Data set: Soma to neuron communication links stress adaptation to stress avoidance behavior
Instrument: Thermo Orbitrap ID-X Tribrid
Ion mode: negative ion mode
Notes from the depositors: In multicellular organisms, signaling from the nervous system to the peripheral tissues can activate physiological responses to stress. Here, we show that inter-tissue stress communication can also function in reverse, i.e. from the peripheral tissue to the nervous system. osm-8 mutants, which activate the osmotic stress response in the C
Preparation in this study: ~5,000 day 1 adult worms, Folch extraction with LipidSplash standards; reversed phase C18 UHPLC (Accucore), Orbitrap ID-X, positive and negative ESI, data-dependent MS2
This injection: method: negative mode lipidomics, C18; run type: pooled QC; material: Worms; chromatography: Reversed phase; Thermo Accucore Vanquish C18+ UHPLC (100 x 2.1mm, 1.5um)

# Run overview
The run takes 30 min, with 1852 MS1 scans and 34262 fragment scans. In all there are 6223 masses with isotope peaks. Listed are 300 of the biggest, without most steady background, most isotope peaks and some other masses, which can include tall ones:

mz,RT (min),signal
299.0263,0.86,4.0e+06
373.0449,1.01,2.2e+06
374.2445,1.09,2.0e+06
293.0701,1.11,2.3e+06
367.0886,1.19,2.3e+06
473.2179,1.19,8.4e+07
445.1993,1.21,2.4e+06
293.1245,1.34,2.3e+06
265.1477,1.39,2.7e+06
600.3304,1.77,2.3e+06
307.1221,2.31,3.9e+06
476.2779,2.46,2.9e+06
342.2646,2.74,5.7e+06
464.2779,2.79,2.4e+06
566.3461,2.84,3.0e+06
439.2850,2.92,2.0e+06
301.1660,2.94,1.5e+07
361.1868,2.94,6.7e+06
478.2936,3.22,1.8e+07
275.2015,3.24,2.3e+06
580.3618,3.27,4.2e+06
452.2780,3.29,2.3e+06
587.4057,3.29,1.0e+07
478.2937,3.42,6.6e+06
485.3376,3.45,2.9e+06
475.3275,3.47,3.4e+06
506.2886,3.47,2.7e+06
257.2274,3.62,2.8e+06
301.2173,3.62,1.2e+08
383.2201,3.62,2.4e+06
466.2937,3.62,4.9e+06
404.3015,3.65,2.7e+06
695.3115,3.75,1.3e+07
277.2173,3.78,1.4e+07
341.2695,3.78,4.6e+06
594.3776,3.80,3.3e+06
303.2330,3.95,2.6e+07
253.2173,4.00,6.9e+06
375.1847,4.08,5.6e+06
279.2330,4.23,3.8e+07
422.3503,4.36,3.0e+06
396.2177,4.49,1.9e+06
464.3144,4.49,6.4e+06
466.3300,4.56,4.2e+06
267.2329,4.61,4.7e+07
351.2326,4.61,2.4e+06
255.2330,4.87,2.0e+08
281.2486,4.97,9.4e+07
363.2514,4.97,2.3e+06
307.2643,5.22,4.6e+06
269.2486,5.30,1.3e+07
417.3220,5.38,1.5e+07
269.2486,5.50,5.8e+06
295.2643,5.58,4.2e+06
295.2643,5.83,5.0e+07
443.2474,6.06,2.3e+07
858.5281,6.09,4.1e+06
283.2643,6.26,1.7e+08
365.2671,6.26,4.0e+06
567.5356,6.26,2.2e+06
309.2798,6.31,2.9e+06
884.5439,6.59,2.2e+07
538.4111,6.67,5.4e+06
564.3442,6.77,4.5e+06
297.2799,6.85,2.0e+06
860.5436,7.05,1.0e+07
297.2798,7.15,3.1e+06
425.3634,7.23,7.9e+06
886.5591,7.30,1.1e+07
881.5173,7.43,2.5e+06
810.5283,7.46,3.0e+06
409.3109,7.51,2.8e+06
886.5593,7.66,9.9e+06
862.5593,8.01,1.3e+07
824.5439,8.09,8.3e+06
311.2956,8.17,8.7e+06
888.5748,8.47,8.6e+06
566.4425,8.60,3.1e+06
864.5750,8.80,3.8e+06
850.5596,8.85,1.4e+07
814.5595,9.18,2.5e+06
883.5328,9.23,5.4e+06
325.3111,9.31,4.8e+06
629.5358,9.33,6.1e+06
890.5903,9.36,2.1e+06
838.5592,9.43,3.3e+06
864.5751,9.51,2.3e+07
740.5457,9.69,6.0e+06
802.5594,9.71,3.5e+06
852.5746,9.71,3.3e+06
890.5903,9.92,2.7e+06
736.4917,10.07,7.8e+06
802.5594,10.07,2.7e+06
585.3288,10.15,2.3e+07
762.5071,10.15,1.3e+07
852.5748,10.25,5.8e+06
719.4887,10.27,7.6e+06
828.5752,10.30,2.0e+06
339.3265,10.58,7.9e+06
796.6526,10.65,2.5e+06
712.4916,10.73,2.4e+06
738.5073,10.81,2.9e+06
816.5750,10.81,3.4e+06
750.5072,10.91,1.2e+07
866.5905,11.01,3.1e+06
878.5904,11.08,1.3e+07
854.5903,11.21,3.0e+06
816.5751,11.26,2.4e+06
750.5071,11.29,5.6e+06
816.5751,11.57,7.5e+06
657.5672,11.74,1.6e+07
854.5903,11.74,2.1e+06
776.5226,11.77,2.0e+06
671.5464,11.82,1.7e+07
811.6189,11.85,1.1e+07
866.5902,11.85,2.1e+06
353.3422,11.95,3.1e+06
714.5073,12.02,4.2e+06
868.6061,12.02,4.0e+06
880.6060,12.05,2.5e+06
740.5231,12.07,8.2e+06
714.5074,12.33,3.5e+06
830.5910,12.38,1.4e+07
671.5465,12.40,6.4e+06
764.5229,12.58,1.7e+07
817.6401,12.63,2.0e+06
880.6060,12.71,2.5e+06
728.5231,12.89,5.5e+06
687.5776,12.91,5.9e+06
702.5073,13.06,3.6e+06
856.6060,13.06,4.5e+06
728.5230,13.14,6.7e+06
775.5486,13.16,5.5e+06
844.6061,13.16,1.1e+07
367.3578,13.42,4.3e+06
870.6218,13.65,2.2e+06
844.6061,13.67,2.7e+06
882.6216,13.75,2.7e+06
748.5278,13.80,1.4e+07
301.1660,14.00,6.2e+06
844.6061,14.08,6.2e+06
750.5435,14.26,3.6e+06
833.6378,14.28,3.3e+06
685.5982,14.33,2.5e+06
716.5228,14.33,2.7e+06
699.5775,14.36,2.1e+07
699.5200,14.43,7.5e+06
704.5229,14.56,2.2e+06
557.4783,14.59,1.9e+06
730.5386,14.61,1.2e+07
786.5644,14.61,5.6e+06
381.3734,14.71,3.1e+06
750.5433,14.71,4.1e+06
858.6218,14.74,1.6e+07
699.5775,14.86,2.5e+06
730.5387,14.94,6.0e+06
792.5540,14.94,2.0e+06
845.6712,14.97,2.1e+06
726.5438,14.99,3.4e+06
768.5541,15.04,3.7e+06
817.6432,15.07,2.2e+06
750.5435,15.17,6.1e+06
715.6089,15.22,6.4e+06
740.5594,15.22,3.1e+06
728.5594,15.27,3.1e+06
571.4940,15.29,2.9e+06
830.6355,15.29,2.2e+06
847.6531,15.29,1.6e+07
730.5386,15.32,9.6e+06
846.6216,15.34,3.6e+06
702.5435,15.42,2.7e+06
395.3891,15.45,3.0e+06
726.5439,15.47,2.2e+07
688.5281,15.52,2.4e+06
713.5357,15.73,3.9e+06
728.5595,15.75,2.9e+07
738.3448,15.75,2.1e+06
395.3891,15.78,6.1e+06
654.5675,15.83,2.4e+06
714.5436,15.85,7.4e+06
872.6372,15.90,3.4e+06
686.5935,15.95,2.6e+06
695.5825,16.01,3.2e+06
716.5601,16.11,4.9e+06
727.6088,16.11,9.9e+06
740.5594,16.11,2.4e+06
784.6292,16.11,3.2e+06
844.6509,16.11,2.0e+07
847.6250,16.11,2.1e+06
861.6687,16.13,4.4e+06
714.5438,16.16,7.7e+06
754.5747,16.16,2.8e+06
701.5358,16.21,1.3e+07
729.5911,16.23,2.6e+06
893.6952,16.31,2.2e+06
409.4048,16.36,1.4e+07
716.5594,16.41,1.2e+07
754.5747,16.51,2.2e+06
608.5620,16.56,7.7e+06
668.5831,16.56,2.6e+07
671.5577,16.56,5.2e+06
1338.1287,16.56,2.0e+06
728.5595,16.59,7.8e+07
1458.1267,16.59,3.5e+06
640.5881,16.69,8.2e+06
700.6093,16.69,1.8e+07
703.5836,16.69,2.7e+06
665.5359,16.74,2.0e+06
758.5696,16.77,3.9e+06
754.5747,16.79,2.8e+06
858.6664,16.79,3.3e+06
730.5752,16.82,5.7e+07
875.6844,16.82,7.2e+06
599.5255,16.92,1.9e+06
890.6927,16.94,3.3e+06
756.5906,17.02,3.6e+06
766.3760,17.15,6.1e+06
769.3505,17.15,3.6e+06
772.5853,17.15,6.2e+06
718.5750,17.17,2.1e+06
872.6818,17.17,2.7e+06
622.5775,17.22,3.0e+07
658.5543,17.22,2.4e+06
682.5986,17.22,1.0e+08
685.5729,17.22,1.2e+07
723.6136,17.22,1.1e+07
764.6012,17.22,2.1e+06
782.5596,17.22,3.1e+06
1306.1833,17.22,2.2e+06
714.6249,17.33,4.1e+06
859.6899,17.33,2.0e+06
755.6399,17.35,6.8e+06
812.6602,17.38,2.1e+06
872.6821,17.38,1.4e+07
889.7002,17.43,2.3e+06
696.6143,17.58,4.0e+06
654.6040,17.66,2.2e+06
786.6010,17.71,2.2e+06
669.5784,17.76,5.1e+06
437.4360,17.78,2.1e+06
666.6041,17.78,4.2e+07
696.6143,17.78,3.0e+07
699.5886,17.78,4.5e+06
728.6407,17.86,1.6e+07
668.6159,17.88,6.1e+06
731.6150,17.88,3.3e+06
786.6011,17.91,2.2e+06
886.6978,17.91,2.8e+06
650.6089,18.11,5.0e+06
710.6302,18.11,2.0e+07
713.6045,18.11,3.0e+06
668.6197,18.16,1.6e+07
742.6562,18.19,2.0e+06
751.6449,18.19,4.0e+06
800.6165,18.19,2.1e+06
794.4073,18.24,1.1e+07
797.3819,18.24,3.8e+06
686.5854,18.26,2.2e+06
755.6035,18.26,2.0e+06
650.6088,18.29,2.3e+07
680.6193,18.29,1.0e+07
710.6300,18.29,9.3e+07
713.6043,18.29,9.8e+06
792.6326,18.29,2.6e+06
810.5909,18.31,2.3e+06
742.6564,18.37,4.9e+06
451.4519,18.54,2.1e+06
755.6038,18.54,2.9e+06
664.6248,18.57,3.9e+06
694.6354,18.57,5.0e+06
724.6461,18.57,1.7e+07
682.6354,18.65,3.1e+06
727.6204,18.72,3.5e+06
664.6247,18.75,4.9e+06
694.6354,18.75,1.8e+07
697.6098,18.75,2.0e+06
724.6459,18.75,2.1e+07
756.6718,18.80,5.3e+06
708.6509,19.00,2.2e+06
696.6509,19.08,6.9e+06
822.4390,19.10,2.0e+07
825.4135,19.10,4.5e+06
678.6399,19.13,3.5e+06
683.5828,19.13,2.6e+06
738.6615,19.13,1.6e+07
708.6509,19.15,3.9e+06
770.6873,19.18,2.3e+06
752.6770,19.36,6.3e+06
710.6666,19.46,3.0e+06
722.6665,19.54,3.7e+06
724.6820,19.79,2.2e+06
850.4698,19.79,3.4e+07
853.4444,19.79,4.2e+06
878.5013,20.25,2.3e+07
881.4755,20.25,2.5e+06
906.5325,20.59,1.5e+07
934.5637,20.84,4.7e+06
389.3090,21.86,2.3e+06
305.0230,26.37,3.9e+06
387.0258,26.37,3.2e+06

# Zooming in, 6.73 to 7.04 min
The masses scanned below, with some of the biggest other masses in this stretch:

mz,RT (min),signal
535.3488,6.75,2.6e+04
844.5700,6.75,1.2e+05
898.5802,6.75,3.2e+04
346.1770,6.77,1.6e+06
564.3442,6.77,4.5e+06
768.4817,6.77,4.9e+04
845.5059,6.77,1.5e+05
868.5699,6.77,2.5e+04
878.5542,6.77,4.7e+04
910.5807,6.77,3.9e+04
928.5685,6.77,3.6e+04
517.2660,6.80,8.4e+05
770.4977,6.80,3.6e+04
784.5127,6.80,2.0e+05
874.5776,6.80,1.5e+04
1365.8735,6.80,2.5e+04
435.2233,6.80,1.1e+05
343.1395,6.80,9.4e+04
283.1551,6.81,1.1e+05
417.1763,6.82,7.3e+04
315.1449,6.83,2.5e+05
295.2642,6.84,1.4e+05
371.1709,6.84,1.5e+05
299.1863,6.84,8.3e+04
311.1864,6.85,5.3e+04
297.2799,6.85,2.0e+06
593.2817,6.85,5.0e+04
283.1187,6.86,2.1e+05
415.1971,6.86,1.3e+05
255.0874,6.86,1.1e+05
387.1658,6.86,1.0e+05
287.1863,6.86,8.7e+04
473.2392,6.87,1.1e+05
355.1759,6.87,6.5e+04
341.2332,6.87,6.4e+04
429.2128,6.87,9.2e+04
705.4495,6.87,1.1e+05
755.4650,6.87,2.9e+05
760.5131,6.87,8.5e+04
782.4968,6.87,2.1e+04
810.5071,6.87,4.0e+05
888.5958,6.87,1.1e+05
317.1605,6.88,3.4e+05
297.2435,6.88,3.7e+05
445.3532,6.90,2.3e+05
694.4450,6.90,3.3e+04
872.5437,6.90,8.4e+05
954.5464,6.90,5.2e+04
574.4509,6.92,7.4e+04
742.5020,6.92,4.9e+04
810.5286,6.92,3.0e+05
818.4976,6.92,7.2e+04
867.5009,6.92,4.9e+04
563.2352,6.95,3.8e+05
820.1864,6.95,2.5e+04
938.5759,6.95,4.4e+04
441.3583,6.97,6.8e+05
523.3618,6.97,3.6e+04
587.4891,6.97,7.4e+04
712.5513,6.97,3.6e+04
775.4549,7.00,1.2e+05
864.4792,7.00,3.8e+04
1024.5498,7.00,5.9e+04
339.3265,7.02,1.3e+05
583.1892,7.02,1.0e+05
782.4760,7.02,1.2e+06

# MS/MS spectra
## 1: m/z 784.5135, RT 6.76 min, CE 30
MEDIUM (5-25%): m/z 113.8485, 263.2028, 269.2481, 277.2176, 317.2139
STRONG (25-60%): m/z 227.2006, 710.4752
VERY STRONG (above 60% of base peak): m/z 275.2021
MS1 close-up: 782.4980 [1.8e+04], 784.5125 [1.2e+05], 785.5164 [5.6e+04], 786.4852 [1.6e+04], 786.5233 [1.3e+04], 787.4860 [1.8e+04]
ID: [M+CH3COO]- of PC 14:0_18:4, C40H72NO8P (rule-based lipid annotation). Chain lengths come from the fragments; sn-positions and double-bond positions are open.
Fragment ions:
- 269.2481 C17H33O2-
- 275.2021 C18H27O2-
- 277.2176 C18H29O2-
- 710.4752 C39H69NO8P- (C3H6O2 lost)

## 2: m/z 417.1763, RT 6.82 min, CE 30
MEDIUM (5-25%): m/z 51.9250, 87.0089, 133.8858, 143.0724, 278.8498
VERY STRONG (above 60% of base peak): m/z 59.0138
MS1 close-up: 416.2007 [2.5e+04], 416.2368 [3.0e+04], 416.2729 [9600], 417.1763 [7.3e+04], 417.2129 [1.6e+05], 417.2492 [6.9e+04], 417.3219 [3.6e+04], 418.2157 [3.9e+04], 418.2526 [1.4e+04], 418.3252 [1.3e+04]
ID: Composition C19H29O10-; not identified further. (p = 0.98).
Fragment ions:
- 59.0138 C2H3O2-
- 87.0089 C3H3O3-

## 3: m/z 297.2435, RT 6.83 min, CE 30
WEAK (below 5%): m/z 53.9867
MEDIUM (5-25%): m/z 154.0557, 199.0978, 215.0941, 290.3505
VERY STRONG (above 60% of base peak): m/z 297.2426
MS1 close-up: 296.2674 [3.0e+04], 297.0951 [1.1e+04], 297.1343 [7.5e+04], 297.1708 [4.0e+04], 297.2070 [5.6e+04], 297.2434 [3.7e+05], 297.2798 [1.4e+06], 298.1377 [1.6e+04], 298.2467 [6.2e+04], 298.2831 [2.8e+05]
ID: Composition C18H33O3-; not identified further. A better scan would help confirm this. The spectrum may be mixed.

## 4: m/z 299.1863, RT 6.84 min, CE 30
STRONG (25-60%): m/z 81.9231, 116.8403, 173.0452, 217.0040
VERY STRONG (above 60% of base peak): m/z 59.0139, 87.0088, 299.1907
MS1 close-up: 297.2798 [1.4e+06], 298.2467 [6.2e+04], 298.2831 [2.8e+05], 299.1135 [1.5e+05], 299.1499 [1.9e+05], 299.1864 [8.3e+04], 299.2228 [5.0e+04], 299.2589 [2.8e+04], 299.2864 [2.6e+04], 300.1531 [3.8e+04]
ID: Ion formula probably C16H27O5-. (p = 0.66) The spectrum may be mixed.
Fragment ions:
- 59.0139 C2H3O2-
- 87.0088 C3H3O3-
- 173.0452 C7H9O5-

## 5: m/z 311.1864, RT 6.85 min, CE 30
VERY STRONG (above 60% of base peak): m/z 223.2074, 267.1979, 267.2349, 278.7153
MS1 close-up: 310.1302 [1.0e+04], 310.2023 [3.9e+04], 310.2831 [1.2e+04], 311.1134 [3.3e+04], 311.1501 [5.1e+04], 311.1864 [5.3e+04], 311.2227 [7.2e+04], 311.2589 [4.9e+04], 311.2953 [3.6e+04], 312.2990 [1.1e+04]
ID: Composition C17H27O5-; not identified further. The spectrum may be mixed.

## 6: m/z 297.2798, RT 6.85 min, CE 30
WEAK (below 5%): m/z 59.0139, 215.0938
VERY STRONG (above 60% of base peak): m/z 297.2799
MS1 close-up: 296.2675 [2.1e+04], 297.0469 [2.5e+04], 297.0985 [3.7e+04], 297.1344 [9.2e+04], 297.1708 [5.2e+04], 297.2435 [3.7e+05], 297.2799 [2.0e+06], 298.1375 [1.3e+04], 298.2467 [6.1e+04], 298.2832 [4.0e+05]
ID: Ion formula probably C19H37O2-.

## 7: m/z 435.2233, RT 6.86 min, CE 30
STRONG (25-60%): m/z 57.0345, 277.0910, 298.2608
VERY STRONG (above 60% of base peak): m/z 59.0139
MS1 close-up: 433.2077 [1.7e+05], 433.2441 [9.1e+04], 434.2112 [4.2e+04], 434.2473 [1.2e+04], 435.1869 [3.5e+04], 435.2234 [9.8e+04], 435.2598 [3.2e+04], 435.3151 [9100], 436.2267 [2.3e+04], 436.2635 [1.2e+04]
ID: Ion formula probably C20H35O10-. A better scan would help confirm this. (p = 0.83).
Fragment ions:
- 57.0345 C3H5O-
- 59.0139 C2H3O2-

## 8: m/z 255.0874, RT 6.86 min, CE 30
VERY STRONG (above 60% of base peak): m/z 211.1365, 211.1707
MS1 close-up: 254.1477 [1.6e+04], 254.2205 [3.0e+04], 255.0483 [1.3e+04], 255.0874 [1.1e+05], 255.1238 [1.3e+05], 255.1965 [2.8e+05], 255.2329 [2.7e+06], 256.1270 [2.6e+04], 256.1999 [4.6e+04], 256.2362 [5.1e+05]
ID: Composition C12H15O6-; not identified further. A better scan would help confirm this. The spectrum may be mixed.

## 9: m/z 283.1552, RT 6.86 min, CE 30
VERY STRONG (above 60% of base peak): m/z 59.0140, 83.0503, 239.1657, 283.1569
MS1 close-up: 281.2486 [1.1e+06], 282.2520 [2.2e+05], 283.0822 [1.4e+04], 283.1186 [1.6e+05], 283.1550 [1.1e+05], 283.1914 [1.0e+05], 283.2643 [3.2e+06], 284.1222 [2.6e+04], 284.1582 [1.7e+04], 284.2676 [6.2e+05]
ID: Likely formula C15H24O5 ([M-H]-, ion C15H23O5-). (p = 0.70) The spectrum may be mixed.
Fragment ions:
- 59.0140 C2H3O2-
- 83.0503 C5H7O-
- 239.1657 C14H23O3- (CO2 lost)
- 283.1569 C15H23O5- precursor

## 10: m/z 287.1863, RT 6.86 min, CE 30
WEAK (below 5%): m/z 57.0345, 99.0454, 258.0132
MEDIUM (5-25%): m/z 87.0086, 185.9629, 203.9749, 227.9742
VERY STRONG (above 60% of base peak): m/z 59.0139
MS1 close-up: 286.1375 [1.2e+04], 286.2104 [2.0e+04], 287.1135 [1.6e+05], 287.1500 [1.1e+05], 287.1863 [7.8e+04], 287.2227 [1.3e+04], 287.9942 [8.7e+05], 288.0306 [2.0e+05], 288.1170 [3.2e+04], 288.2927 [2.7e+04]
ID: Ion formula probably C15H27O5-. Another ion of the same compound would help confirm this. (p = 0.80) The spectrum may be mixed.
Fragment ions:
- 57.0345 C3H5O-
- 59.0139 C2H3O2-
- 87.0086 C3H3O3-
- 99.0454 C5H7O2-

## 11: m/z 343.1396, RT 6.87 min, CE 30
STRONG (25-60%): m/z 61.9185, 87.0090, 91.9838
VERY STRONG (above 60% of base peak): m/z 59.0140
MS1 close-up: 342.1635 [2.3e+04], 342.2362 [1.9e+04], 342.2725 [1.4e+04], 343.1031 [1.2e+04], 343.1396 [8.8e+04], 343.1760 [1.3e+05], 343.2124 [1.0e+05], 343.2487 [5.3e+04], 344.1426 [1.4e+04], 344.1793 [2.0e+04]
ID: Ion formula probably C16H23O8-. (p = 0.89) The spectrum may be mixed.
Fragment ions:
- 59.0140 C2H3O2-
- 87.0090 C3H3O3-

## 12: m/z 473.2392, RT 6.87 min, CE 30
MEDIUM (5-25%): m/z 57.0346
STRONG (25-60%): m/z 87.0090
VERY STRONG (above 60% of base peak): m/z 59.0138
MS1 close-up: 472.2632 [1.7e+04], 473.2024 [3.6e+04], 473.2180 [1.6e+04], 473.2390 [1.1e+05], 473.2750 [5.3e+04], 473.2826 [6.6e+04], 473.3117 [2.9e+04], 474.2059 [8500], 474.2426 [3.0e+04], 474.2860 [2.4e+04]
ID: Ion formula probably C23H37O10-. Another ion of the same compound would help confirm this. (p = 0.66) The spectrum may be mixed.
Fragment ions:
- 57.0346 C3H5O-
- 59.0138 C2H3O2-
- 87.0090 C3H3O3-

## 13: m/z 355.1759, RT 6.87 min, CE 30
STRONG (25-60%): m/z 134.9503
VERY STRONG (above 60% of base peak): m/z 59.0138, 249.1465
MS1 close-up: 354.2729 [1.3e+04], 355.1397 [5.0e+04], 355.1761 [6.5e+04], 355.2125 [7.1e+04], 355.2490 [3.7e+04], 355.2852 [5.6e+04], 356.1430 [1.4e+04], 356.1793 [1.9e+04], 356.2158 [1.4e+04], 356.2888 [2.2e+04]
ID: Ion formula probably C18H27O7-. The spectrum may be mixed.

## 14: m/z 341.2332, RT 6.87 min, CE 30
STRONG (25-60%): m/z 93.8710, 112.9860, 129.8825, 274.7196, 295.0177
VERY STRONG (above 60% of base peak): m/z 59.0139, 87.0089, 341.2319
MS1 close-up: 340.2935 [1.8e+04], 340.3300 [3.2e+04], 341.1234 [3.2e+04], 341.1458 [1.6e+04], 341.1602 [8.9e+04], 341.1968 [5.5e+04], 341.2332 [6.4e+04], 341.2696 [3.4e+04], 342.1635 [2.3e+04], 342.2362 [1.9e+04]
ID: Ion formula probably C19H33O5-. A better scan would help confirm this. The spectrum may be mixed.

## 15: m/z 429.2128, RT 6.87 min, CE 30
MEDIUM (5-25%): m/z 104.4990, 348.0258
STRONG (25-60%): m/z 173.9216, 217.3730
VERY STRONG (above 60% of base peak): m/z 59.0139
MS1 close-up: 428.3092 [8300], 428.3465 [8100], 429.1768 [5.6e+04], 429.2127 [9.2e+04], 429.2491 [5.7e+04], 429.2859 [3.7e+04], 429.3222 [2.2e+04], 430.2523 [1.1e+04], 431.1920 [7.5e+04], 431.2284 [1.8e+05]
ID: Ion formula probably C21H33O9-. A better scan would help confirm this. Some main peaks are unassigned, so the spectrum may be mixed. The spectrum may be mixed.

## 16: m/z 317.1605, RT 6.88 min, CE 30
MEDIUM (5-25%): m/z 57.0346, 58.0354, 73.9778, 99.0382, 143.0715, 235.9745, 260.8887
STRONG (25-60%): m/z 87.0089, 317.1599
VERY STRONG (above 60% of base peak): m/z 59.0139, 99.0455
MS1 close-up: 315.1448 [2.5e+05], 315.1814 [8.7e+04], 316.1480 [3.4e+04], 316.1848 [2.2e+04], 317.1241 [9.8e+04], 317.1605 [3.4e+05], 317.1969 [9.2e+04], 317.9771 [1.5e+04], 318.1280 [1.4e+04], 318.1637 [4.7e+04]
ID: Ion formula probably C15H25O7-. (p = 0.84).
Fragment ions:
- 57.0346 C3H5O-
- 59.0139 C2H3O2-
- 87.0089 C3H3O3-
- 99.0455 C5H7O2-
- 143.0715 C7H11O3-
- 317.1599 C15H25O7- precursor

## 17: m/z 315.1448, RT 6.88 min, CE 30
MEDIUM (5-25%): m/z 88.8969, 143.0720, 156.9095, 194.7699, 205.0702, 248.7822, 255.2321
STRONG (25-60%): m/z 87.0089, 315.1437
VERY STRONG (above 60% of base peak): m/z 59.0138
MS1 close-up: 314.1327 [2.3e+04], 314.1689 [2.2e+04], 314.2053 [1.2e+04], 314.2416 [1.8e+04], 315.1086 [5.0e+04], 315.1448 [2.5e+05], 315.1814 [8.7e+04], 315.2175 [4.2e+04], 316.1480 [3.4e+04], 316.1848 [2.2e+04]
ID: Composition C15H23O7-; not identified further. A better scan would help confirm this. (p = 0.91).
Fragment ions:
- 59.0138 C2H3O2-
- 87.0089 C3H3O3-
- 143.0720 C7H11O3-
- 315.1437 C15H23O7- precursor

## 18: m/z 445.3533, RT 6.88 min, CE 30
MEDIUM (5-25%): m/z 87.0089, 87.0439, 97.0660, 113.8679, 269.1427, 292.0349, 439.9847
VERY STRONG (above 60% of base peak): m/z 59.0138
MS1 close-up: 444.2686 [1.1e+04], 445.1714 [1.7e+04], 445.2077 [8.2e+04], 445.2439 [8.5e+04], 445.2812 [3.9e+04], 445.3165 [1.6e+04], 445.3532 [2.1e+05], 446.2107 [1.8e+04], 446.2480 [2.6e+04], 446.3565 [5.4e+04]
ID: Ion formula probably C25H49O6-. A better scan would help confirm this. (p = 0.83) The spectrum may be mixed.
Fragment ions:
- 59.0138 C2H3O2-
- 87.0089 C3H3O3-
- 97.0660 C6H9O-

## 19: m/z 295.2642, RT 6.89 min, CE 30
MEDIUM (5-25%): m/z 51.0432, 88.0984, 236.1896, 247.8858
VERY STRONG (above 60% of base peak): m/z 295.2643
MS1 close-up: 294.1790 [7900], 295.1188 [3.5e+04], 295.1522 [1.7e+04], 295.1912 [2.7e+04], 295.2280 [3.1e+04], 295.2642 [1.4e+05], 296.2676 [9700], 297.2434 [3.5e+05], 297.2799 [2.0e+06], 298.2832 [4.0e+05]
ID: Ion formula probably C19H35O2-. A better scan would help confirm this.

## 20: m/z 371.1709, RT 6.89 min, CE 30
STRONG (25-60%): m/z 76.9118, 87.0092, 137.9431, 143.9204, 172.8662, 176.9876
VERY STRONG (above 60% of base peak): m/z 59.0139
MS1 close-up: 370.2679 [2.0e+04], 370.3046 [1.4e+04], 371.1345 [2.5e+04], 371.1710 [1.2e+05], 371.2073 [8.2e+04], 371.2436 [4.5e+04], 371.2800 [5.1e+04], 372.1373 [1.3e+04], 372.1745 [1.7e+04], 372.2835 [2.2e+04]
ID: Composition C18H27O8-; not identified further. A better scan would help confirm this. (p = 0.94) The spectrum may be mixed.
Fragment ions:
- 59.0139 C2H3O2-
- 87.0092 C3H3O3-

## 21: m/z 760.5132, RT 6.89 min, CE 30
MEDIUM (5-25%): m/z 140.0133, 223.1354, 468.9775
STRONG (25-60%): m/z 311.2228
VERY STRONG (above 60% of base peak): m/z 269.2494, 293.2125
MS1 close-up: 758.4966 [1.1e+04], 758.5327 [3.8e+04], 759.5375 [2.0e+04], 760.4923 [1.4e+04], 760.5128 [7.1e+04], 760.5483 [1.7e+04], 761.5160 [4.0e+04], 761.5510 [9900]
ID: Ion formula probably C40H75NO10P-. (p = 0.72). Class: Glycerophospholipids.
Fragment ions:
- 269.2494 C17H33O2-
- 293.2125 C18H29O3-
- 311.2228 C18H31O4-

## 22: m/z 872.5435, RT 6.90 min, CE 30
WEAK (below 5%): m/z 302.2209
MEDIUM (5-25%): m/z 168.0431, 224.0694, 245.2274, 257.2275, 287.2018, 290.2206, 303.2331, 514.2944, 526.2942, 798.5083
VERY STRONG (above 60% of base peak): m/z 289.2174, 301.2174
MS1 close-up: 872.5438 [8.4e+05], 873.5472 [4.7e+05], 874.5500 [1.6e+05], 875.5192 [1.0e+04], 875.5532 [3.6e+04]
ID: Level 3: PC 19:4_20:5 | C47H76NO8P | [M+CH3COO]-.
Fragment ions:
- 168.0431 C4H11NO4P-
- 224.0694 C7H15NO5P-
- 245.2274 C18H29-
- 257.2275 C19H29-
- 287.2018 C19H27O2-
- 289.2174 C19H29O2-
- 301.2174 C20H29O2-
- 303.2331 C20H31O2-
- 514.2944 C26H45NO7P-
- 526.2942 C27H45NO7P-
- 798.5083 C46H73NO8P- (C3H6O2 lost)

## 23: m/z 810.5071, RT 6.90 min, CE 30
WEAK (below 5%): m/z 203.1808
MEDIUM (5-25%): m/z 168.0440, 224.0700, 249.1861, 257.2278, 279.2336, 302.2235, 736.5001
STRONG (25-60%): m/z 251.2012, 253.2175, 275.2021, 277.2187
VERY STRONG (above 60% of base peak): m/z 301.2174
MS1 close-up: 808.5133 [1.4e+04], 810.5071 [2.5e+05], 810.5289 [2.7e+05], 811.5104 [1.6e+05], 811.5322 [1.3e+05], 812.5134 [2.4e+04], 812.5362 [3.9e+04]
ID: Likely formula C47H74NO8P ([M-H]-, ion C47H73NO8P-). (p = 0.97). Class: Glycerophospholipids.
Fragment ions:
- 168.0440 C4H11NO4P-
- 203.1808 C15H23-
- 224.0700 C7H15NO5P-
- 249.1861 C16H25O2-
- 251.2012 C16H27O2-
- 253.2175 C16H29O2-
- 257.2278 C19H29-
- 275.2021 C18H27O2-
- 279.2336 C18H31O2-
- 301.2174 C20H29O2-

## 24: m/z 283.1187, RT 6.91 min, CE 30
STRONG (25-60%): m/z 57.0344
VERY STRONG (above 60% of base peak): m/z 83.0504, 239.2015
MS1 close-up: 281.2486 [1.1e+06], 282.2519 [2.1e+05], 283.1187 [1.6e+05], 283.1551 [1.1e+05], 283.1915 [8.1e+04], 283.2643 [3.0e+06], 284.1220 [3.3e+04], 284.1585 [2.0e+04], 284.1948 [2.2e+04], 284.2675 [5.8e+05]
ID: Ion formula probably C14H19O6-. A better scan would help confirm this. (p = 0.89) The spectrum may be mixed.
Fragment ions:
- 57.0344 C3H5O-
- 83.0504 C5H7O-

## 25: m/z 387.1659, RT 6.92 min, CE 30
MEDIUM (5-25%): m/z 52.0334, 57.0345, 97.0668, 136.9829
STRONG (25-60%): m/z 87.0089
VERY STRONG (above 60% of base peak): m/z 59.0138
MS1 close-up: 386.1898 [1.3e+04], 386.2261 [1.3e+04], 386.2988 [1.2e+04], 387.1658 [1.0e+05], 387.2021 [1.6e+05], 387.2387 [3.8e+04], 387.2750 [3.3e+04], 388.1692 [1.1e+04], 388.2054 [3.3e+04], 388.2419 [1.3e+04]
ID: Composition C18H27O9-; not identified further. (p = 0.98).
Fragment ions:
- 57.0345 C3H5O-
- 59.0138 C2H3O2-
- 87.0089 C3H3O3-
- 97.0668 C6H9O-

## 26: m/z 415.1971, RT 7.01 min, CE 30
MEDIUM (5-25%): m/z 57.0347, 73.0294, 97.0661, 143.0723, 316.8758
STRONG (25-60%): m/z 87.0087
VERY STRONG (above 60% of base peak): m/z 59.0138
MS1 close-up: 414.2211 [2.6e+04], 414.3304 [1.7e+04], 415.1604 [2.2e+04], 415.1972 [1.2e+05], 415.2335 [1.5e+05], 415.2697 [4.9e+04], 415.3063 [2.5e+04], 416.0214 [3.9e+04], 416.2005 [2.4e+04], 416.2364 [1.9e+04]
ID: Ion formula probably C20H31O9-. (p = 0.71) The spectrum may be mixed.
Fragment ions:
- 57.0347 C3H5O-
- 59.0138 C2H3O2-
- 73.0294 C3H5O2-
- 87.0087 C3H3O3-
- 97.0661 C6H9O-
- 143.0723 C7H11O3-

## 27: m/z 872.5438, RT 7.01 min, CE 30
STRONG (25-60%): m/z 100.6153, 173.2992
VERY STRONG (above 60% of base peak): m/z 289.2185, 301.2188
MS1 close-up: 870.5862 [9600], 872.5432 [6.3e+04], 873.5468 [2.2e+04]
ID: Probably PC 40:9, C48H78NO8P, as [M+HCOO]-.

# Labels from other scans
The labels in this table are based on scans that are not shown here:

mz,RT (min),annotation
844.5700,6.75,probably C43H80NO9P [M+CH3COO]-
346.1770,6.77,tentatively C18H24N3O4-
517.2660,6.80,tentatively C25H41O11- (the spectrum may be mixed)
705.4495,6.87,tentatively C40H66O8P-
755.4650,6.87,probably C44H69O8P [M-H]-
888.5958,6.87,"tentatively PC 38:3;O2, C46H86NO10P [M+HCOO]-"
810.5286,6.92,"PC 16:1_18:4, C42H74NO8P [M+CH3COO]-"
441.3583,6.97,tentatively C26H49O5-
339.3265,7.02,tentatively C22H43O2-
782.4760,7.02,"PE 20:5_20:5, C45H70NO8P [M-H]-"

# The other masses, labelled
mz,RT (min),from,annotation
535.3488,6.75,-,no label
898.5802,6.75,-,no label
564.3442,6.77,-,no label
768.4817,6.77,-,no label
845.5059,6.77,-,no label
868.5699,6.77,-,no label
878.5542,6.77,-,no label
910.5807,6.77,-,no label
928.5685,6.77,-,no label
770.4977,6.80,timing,probably [M+HCOO]- of the molecule that gives 784.5127 (PC 14:0_18:4)
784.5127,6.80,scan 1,"PC 14:0_18:4, C40H72NO8P [M+CH3COO]-"
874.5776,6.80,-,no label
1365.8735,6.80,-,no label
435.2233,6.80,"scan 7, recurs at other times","tentatively C20H35O10- (perhaps background, or a peak's tail)"
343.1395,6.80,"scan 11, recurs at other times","tentatively C16H23O8- (the spectrum may be mixed) (perhaps background, or a peak's tail)"
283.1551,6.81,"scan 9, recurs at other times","probably C15H24O5 [M-H]- (the spectrum may be mixed) (perhaps background, or a peak's tail)"
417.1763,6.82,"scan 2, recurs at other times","C19H29O10- (perhaps background, or a peak's tail)"
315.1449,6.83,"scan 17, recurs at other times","probably C15H23O7- (perhaps background, or a peak's tail)"
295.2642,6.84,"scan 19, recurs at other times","tentatively C19H35O2- (perhaps background, or a peak's tail)"
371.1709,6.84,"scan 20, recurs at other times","probably C18H27O8- (the spectrum may be mixed) (perhaps background, or a peak's tail)"
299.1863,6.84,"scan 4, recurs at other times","tentatively C16H27O5- (the spectrum may be mixed) (perhaps background, or a peak's tail)"
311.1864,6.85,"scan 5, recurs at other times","probably C17H27O5- (the spectrum may be mixed) (perhaps background, or a peak's tail)"
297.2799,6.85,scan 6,tentatively C19H37O2-
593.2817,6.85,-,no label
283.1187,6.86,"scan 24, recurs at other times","tentatively C14H19O6- (the spectrum may be mixed) (perhaps background, or a peak's tail)"
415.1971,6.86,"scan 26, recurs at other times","tentatively C20H31O9- (the spectrum may be mixed) (perhaps background, or a peak's tail)"
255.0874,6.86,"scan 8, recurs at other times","probably C12H15O6- (the spectrum may be mixed) (perhaps background, or a peak's tail)"
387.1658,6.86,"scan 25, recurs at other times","C18H27O9- (perhaps background, or a peak's tail)"
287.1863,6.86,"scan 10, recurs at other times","tentatively C15H27O5- (the spectrum may be mixed) (perhaps background, or a peak's tail)"
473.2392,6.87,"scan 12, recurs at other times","tentatively C23H37O10- (the spectrum may be mixed) (perhaps background, or a peak's tail)"
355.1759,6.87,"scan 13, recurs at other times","tentatively C18H27O7- (the spectrum may be mixed) (perhaps background, or a peak's tail)"
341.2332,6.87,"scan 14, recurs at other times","tentatively C19H33O5- (the spectrum may be mixed) (perhaps background, or a peak's tail)"
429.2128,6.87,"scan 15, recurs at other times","tentatively C21H33O9- (the spectrum may be mixed) (perhaps background, or a peak's tail)"
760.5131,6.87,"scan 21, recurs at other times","tentatively C40H75NO10P- (perhaps background, or a peak's tail)"
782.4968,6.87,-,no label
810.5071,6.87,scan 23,probably C47H74NO8P [M-H]-
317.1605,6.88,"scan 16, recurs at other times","tentatively C15H25O7- (perhaps background, or a peak's tail)"
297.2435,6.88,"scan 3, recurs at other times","probably C18H33O3- (the spectrum may be mixed) (perhaps background, or a peak's tail)"
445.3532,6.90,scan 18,tentatively C25H49O6- (the spectrum may be mixed)
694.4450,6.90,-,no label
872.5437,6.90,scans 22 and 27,"PC 19:4_20:5, C47H76NO8P [M+CH3COO]-"
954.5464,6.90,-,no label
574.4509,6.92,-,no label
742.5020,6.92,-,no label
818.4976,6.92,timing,probably [M-H+HCOONa]- of the molecule that gives 810.5286 (PC 16:1_18:4)
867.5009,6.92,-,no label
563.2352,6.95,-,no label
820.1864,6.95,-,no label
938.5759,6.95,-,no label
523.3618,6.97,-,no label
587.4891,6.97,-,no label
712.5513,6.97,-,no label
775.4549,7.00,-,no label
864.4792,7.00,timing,probably [M-H+CH3COONa]- of the molecule that gives 782.4760 (PE 20:5_20:5)
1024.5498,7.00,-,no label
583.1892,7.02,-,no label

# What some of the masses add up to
- At 6.80 min, 2 masses probably come from one molecule, PC 14:0_18:4 (C40H72NO8P): 784.5127 [M+CH3COO]- and 770.4977 [M+HCOO]-.
- At 6.92 min, 2 masses probably come from one molecule, PC 16:1_18:4 (C42H74NO8P): 810.5286 [M+CH3COO]- and 818.4976 [M-H+HCOONa]-.
- At 7.02 min, 2 masses probably come from one molecule, PE 20:5_20:5 (C45H70NO8P): 782.4760 [M-H]- and 864.4792 [M-H+CH3COONa]-.